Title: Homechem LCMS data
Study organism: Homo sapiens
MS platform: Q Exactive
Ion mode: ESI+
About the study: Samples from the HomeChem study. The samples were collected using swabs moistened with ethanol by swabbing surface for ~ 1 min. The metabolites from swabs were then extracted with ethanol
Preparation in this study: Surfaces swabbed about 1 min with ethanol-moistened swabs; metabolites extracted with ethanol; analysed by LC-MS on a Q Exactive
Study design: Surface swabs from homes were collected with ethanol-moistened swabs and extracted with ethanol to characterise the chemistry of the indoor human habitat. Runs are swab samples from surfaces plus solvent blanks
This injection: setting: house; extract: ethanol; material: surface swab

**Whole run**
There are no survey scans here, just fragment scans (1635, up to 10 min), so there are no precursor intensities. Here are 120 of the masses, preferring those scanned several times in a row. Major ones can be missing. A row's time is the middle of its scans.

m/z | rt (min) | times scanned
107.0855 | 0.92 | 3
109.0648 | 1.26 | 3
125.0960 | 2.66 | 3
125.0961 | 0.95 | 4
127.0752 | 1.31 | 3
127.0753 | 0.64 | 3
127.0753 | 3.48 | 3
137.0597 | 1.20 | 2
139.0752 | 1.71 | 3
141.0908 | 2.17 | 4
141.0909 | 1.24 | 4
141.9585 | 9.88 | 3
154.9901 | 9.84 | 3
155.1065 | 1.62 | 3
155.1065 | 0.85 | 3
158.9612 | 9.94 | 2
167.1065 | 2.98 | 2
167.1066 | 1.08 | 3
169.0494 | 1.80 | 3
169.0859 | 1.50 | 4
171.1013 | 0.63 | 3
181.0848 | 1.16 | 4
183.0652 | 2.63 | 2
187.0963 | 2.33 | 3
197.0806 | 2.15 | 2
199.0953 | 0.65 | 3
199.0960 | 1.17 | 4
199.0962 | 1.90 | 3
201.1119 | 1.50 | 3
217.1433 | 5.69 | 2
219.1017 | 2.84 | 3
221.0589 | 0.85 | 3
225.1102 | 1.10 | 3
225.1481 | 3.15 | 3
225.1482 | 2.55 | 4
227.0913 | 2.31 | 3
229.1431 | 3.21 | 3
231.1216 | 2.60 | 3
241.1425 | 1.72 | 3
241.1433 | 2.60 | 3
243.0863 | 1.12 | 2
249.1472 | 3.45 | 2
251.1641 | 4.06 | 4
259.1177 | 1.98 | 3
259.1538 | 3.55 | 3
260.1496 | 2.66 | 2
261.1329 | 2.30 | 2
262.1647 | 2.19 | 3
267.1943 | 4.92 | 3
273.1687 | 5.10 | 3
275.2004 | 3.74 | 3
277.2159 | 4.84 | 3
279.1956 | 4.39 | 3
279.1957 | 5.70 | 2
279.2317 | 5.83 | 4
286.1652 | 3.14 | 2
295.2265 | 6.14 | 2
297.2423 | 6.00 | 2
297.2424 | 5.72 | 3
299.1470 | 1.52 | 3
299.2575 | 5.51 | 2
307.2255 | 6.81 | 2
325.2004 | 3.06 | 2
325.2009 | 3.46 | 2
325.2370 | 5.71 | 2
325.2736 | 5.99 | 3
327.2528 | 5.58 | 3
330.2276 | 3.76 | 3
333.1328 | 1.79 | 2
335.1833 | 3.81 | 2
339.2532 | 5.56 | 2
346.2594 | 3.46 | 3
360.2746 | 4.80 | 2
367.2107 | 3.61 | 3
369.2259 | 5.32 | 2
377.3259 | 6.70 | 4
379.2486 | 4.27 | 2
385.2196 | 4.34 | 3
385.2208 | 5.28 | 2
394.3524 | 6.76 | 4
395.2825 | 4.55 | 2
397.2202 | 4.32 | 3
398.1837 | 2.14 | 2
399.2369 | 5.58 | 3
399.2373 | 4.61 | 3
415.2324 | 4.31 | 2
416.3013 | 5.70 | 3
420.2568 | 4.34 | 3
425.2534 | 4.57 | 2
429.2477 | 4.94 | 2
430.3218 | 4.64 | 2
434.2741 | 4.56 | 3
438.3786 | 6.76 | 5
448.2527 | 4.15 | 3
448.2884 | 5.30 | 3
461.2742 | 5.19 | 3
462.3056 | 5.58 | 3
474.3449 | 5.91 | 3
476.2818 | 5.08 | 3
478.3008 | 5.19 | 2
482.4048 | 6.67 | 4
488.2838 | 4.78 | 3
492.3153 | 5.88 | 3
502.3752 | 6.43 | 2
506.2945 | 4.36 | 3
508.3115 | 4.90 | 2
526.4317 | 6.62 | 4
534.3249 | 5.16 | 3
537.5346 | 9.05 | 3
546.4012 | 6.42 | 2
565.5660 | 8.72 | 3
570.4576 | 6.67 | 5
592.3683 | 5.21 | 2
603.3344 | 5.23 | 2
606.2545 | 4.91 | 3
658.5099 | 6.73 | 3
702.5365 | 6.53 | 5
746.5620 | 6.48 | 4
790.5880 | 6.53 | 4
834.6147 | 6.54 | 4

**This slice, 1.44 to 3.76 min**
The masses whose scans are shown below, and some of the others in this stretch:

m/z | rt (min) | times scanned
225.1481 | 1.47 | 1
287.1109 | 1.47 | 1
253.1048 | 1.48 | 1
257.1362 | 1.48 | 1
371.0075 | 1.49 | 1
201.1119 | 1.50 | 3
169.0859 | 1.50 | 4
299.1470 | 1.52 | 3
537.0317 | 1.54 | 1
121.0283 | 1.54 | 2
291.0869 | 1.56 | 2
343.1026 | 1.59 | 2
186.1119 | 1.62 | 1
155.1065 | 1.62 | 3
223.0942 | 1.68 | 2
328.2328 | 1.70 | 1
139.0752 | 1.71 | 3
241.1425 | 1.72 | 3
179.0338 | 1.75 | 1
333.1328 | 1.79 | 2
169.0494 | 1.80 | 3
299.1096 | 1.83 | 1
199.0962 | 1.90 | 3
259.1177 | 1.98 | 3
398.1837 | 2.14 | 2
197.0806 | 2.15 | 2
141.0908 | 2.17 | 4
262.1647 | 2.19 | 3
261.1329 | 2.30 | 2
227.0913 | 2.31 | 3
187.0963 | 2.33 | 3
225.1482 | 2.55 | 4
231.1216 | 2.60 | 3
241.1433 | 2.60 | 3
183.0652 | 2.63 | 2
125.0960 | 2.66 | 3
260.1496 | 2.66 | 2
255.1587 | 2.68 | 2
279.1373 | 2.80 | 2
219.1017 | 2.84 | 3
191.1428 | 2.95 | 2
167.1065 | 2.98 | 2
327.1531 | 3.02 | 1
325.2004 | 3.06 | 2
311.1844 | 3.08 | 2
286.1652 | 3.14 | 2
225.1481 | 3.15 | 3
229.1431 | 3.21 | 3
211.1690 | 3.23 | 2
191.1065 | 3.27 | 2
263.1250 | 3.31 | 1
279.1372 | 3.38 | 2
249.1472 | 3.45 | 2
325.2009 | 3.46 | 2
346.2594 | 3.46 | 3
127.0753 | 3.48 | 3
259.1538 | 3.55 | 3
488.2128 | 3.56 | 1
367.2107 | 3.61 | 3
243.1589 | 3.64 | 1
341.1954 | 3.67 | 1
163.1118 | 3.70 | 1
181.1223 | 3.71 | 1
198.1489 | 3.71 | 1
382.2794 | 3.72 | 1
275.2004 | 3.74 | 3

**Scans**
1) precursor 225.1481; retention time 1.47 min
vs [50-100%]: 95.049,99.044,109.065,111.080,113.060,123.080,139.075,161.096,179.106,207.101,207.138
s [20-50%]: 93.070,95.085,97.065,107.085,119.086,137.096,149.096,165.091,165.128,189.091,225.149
C13H21O3+; most likely C13H20O3 as [M+H]+. No structure assigned. Confidence 0.75.
Fragment ions:
- 225.149: C13H21O3+ (precursor)
- 207.138: C13H19O2+ (H2O lost)
- 179.106: C11H15O2+ (C2H6O lost)
- 165.128: C11H17O+ (C2H4O2 lost)
- 165.091: C10H13O2+ (C3H8O lost)
- 161.096: C11H13O+
- 139.075: C8H11O2+ (C5H10O lost)
- 137.096: C9H13O+ (C4H8O2 lost)
- 119.086: C9H11+
- 113.060: C6H9O2+
- 111.080: C7H11O+
- 109.065: C7H9O+
- 107.085: C8H11+
- 99.044: C5H7O2+
- 97.065: C6H9O+
- 95.085: C7H11+
- 95.049: C6H7O+
- 93.070: C7H9+

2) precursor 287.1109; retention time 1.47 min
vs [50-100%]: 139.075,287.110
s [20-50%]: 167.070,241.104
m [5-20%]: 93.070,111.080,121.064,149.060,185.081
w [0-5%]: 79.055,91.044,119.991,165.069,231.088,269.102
Losses from the precursor: CH2O2 to 241.104. Low-mass fragments fit 111.080 C7H11O+, 93.070 C7H9+, 79.055 C6H7+. Tentative formulas, best first: C11H20NaO7+, score 0.36.

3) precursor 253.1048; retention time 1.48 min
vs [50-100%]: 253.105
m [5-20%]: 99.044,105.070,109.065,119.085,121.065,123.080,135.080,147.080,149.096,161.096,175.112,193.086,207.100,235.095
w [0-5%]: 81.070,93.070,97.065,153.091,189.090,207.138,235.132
Tentative composition C11H18NaO5+. This ion alone may not settle the call. Confidence 0.88.
Fragment ions:
- 253.105: C11H18NaO5+ (precursor)
- 193.086: C11H13O3+
- 161.096: C11H13O+
- 153.091: C9H13O2+
- 147.080: C10H11O+
- 121.065: C8H9O+
- 119.085: C9H11+
- 109.065: C7H9O+
- 105.070: C8H9+
- 99.044: C5H7O2+
- 97.065: C6H9O+
- 93.070: C7H9+
- 81.070: C6H9+

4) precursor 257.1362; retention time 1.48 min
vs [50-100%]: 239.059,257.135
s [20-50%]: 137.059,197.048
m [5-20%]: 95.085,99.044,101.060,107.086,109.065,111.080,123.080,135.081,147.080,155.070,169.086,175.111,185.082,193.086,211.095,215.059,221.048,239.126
Tentative composition C11H22NaO5+. A better scan would help confirm this.

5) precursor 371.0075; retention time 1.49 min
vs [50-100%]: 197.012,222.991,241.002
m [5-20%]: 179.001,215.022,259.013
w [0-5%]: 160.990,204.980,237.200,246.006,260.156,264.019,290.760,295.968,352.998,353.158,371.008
Likely metal adduct ion. Confidence 0.71.

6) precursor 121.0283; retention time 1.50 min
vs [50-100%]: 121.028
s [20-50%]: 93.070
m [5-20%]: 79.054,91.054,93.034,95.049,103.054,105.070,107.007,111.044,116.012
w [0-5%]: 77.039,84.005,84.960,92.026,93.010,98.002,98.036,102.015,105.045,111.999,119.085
Ion formula C7H5O2+; adduct and structure open. May be an in-source fragment.

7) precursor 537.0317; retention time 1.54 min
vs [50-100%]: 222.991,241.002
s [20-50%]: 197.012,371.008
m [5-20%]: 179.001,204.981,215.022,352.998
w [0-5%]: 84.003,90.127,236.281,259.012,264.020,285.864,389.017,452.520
Tentative formulas, best first: C20H18NaO14S+, score 0.10.

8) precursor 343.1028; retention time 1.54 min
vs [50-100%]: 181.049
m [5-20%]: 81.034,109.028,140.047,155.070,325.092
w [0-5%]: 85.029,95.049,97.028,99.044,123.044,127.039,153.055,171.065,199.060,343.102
[M+H-H2O]+ of C15H20O10; a weak lead is COc1cc(C(=O)OCC2OC(O)C(O)C(O)C2O)cc(OC)c1O or something close to it. Confidence 0.59.
Fragment ions:
- 343.102: C15H19O9+ (precursor)
- 325.092: C15H17O8+ (H2O lost)
- 181.049: C9H9O4+
- 155.070: C8H11O3+
- 109.028: C6H5O2+
- 85.029: C4H5O2+
- 81.034: C5H5O+

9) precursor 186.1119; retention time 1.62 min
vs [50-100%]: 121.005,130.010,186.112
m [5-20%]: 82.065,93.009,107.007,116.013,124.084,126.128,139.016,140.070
Tentative composition C9H16NO3+. A better scan would help confirm this. Much of the strong signal is not assigned to this ion.

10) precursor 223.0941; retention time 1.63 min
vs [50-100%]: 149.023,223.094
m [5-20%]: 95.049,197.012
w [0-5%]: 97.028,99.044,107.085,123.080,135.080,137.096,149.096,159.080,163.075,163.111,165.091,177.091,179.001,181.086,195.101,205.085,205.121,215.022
Ion formula C10H16NaO4+; adduct and structure open. A better scan would help confirm this.

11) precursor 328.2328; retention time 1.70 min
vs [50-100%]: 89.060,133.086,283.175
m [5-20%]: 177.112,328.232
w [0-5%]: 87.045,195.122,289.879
[M+NH4]+ of C14H30O7; best candidate, uncertain: CCOCCOCCOCCOCCOCCOCCO. Confidence 0.63. Likely class: Organooxygen compounds.
Fragment ions:
- 328.232: C14H34NO7+ (precursor)
- 283.175: C12H27O7+ (C2H7N lost)
- 195.122: C8H19O5+
- 177.112: C8H17O4+
- 133.086: C6H13O3+
- 89.060: C4H9O2+
Possible structures for C14H30O7 [M+NH4]+ (probability):
- 63% CCOCCOCCOCCOCCOCCOCCO
- 37% other

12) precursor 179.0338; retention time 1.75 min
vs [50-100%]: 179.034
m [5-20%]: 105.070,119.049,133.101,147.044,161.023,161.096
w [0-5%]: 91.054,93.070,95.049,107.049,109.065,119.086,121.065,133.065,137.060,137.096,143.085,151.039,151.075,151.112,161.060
C9H7O4+; most likely C9H6O4 as [M+H]+. No structure assigned.

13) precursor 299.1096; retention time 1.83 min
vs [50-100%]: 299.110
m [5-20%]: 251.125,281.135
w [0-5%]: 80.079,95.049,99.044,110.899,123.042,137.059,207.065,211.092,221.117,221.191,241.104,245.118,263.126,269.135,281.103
Low-mass fragments fit 99.044 C5H7O2+, 95.049 C6H7O+.

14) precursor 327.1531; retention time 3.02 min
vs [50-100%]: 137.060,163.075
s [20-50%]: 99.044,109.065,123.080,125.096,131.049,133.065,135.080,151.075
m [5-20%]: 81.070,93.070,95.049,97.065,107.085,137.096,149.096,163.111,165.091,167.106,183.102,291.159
Low-mass fragments fit 165.091 C10H13O2+, 163.111 C11H15O+, 137.096 C9H13O+, 109.065 C7H9O+, 107.085 C8H11+, 99.044 C5H7O2+, 97.065 C6H9O+, 95.049 C6H7O+, 93.070 C7H9+, 81.070 C6H9+.

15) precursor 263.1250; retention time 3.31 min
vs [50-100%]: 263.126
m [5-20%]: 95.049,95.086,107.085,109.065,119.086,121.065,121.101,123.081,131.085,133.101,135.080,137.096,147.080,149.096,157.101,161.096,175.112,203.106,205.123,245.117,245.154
Ion formula C13H20NaO4+; adduct and structure open. This ion alone may not settle the call. Confidence 0.96.
Fragment ions:
- 263.126: C13H20NaO4+ (precursor)
- 205.123: C13H17O2+
- 203.106: C13H15O2+
- 175.112: C12H15O+
- 161.096: C11H13O+
- 157.101: C12H13+
- 147.080: C10H11O+
- 137.096: C9H13O+
- 133.101: C10H13+
- 131.085: C10H11+
- 121.065: C8H9O+
- 119.086: C9H11+
- 109.065: C7H9O+
- 107.085: C8H11+
- 95.086: C7H11+
- 95.049: C6H7O+

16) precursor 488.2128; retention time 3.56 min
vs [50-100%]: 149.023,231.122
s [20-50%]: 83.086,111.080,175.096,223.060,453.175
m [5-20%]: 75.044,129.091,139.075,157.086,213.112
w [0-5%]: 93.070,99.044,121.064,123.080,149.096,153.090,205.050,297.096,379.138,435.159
Tentative composition C22H34NO11+. Confidence 0.63.
Fragment ions:
- 453.175: C22H29O10+ (H2O + NH3 lost)
- 379.138: C19H23O8+
- 231.122: C11H19O5+
- 223.060: C11H11O5+
- 213.112: C11H17O4+
- 205.050: C11H9O4+
- 175.096: C8H15O4+
- 157.086: C8H13O3+
- 149.023: C8H5O3+
- 139.075: C8H11O2+
- 129.091: C7H13O2+
- 111.080: C7H11O+
- 83.086: C6H11+
- 75.044: C3H7O2+

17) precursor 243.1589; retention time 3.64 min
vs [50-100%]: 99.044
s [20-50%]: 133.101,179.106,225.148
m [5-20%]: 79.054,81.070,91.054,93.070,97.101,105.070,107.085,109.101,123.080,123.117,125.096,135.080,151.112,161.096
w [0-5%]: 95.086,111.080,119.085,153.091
C13H23O4+; most likely C13H22O4 as [M+H]+. No structure assigned. Confidence 0.79.
Fragment ions:
- 225.148: C13H21O3+ (H2O lost)
- 179.106: C11H15O2+
- 161.096: C11H13O+
- 153.091: C9H13O2+ (C4H10O2 lost)
- 151.112: C10H15O+ (C3H8O3 lost)
- 133.101: C10H13+
- 123.117: C9H15+
- 119.085: C9H11+
- 111.080: C7H11O+
- 109.101: C8H13+
- 107.085: C8H11+
- 105.070: C8H9+
- 99.044: C5H7O2+
- 97.101: C7H13+
- 95.086: C7H11+
- 93.070: C7H9+
- 91.054: C7H7+
- 81.070: C6H9+
- 79.054: C6H7+

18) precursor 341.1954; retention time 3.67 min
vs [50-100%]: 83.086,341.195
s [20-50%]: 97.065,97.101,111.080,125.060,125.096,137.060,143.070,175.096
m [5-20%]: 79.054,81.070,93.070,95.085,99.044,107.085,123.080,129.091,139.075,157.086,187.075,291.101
Ion formula C18H29O6+; adduct and structure open. Confidence 0.99.
Fragment ions:
- 341.195: C18H29O6+ (precursor)
- 187.075: C12H11O2+
- 175.096: C8H15O4+
- 157.086: C8H13O3+
- 143.070: C7H11O3+
- 139.075: C8H11O2+
- 137.060: C8H9O2+
- 129.091: C7H13O2+
- 125.060: C7H9O2+
- 111.080: C7H11O+
- 107.085: C8H11+
- 99.044: C5H7O2+
- 97.101: C7H13+
- 97.065: C6H9O+
- 95.085: C7H11+
- 93.070: C7H9+
- 83.086: C6H11+
- 81.070: C6H9+
- 79.054: C6H7+

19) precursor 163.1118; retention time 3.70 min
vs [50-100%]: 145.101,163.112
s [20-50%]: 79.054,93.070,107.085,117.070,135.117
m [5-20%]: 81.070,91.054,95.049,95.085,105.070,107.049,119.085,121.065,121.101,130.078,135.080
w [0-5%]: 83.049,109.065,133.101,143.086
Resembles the [M+H-2H2O]+ spectrum of Dihydrojasmonic Acid (CCCCCC1C(=O)CCC1CC(=O)O, m/z 177.1274); the precursor differs by -CH2. That gives C11H15O+. The link is tentative.
Fragment ions:
- 163.112: C11H15O+ (precursor)
- 145.101: C11H13+ (H2O lost)
- 135.117: C10H15+ (CO lost)
- 133.101: C10H13+ (CH2O lost)
- 130.078: C10H10+•
- 121.065: C8H9O+ (C3H6 lost)
- 119.085: C9H11+ (C2H4O lost)
- 117.070: C9H9+ (C2H6O lost)
- 109.065: C7H9O+ (C4H6 lost)
- 107.085: C8H11+ (C3H4O lost)
- 107.049: C7H7O+ (C4H8 lost)
- 105.070: C8H9+ (C3H6O lost)
- 95.085: C7H11+ (C4H4O lost)
- 95.049: C6H7O+ (C5H8 lost)
- 93.070: C7H9+ (C4H6O lost)
- 91.054: C7H7+ (C4H8O lost)
- 83.049: C5H7O+ (C6H8 lost)
- 81.070: C6H9+ (C5H6O lost)
- 79.054: C6H7+ (C5H8O lost)

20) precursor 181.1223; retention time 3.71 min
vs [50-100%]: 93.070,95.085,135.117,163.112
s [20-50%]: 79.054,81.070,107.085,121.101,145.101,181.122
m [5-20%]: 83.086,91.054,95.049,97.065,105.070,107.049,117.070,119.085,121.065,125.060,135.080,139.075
C11H16O2, [M+H]+: Dihydroactinidiolide or an isomer (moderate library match). CC1(C)CCCC2(C)OC(=O)C=C12.
Fragment ions:
- 181.122: C11H17O2+ (precursor)
- 163.112: C11H15O+ (H2O lost)
- 145.101: C11H13+ (2 H2O lost)
- 139.075: C8H11O2+ (C3H6 lost)
- 135.117: C10H15+ (CH2O2 lost)
- 125.060: C7H9O2+ (C4H8 lost)
- 121.065: C8H9O+ (C3H8O lost)
- 119.085: C9H11+ (C2H6O2 lost)
- 107.085: C8H11+ (C3H6O2 lost)
- 107.049: C7H7O+ (C4H10O lost)
- 105.070: C8H9+ (C3H8O2 lost)
- 97.065: C6H9O+ (C5H8O lost)
- 95.085: C7H11+ (C4H6O2 lost)
- 93.070: C7H9+ (C4H8O2 lost)
- 91.054: C7H7+ (C4H10O2 lost)
- 83.086: C6H11+ (C5H6O2 lost)
- 81.070: C6H9+
- 79.054: C6H7+

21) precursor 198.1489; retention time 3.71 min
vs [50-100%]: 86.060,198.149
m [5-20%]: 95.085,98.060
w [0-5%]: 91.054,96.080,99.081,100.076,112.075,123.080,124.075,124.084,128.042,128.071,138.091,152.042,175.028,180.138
Ion formula C11H20NO2+; adduct and structure open. Confidence 1.00.
Fragment ions:
- 198.149: C11H20NO2+ (precursor)
- 100.076: C5H10NO+ (C6H10O lost)
- 98.060: C5H8NO+
- 95.085: C7H11+
- 86.060: C4H8NO+

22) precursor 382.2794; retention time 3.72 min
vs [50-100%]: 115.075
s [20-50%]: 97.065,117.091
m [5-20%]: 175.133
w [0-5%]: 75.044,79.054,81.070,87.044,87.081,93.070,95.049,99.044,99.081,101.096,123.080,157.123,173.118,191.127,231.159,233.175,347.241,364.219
C18H40NO7+; most likely C18H36O7 as [M+NH4]+. No structure assigned. Confidence 0.99.
Fragment ions:
- 175.133: C9H19O3+
- 173.118: C9H17O3+
- 117.091: C6H13O2+
- 115.075: C6H11O2+
- 97.065: C6H9O+
Possible structures for C18H36O7 [M+NH4]+ (probability):
- 7% CC(O)COC(C)COC(C)COC(C)COC(C)COCC1CO1 (in silico)
- 4% CC(O)COC(C)COCC(C)OCC(C)OCC1COC(C)(C)O1
- 3% CC(=O)COCC(C)OCC(C)OCC(C)OCC(C)OCC(C)O (in silico)
- 86% other

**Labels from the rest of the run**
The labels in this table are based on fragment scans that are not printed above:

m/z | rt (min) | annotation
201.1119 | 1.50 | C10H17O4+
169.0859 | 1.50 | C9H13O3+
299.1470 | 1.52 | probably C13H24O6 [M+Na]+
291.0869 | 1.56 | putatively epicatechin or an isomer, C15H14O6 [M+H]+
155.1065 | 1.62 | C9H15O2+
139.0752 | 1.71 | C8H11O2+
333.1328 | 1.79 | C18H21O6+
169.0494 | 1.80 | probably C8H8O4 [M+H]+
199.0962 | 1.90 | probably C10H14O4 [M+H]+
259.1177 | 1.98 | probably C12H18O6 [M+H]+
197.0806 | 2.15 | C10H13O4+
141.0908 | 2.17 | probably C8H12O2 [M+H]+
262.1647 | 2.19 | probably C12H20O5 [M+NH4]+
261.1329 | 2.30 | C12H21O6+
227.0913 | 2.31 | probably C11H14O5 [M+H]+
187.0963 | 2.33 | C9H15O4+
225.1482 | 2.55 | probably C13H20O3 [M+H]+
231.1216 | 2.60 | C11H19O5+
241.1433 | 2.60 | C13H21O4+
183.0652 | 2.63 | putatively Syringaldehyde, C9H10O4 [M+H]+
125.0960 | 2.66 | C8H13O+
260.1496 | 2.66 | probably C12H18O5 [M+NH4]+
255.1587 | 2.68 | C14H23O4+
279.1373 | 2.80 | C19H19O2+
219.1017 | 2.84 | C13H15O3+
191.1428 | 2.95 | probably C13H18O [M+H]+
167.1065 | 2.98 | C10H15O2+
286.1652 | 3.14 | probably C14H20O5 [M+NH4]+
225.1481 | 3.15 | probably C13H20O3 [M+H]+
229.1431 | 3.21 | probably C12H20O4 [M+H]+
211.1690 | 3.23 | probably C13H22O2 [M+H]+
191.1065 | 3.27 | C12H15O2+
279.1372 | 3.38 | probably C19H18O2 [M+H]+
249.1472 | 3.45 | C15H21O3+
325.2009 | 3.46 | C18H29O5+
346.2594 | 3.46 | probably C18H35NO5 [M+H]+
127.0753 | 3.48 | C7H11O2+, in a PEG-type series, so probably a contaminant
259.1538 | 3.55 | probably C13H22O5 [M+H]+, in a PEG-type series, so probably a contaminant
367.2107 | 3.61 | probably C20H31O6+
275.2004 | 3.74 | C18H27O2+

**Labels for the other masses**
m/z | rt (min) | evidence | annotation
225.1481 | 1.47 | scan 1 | probably C13H20O3 [M+H]+
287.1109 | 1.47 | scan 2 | not assigned
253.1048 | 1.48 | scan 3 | tentatively C11H18NaO5+
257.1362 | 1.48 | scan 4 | tentatively C11H22NaO5+
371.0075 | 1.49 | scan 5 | probably a metal adduct ion
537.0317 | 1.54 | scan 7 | not assigned
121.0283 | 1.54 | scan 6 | probably C7H5O2+
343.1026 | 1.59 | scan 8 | tentatively COc1cc(C(=O)OCC2OC(O)C(O)C(O)C2O)cc(OC)c1O or an isomer, C15H20O10 [M+H-H2O]+
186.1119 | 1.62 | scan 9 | tentatively C9H16NO3+ (the spectrum may be mixed)
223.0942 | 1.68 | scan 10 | probably C10H16NaO4+
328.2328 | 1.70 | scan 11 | tentatively CCOCCOCCOCCOCCOCCOCCO, C14H30O7 [M+NH4]+, usually a lab contaminant
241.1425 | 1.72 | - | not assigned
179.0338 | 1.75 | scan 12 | probably C9H6O4 [M+H]+
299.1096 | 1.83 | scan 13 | not assigned
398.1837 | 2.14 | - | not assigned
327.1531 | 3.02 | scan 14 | not assigned
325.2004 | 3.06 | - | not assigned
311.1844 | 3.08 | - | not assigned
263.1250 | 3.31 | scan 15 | probably C13H20NaO4+
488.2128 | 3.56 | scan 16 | tentatively C22H34NO11+
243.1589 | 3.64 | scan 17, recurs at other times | probably C13H22O4 [M+H]+ (perhaps background, or a peak's tail)
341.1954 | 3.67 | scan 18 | C18H29O6+
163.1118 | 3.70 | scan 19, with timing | probably [M+H-H2O]+ of the molecule that gives 181.1223 (tentatively Dihydroactinidiolide or an isomer)
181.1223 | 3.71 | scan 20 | tentatively Dihydroactinidiolide or an isomer, C11H16O2 [M+H]+
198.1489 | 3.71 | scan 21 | C11H20NO2+
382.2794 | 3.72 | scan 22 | probably C18H36O7 [M+NH4]+

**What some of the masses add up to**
- At 3.71 min, 2 masses probably come from one molecule, tentatively Dihydroactinidiolide or an isomer (C11H16O2): 181.1223 [M+H]+ and 163.1118 [M+H-H2O]+.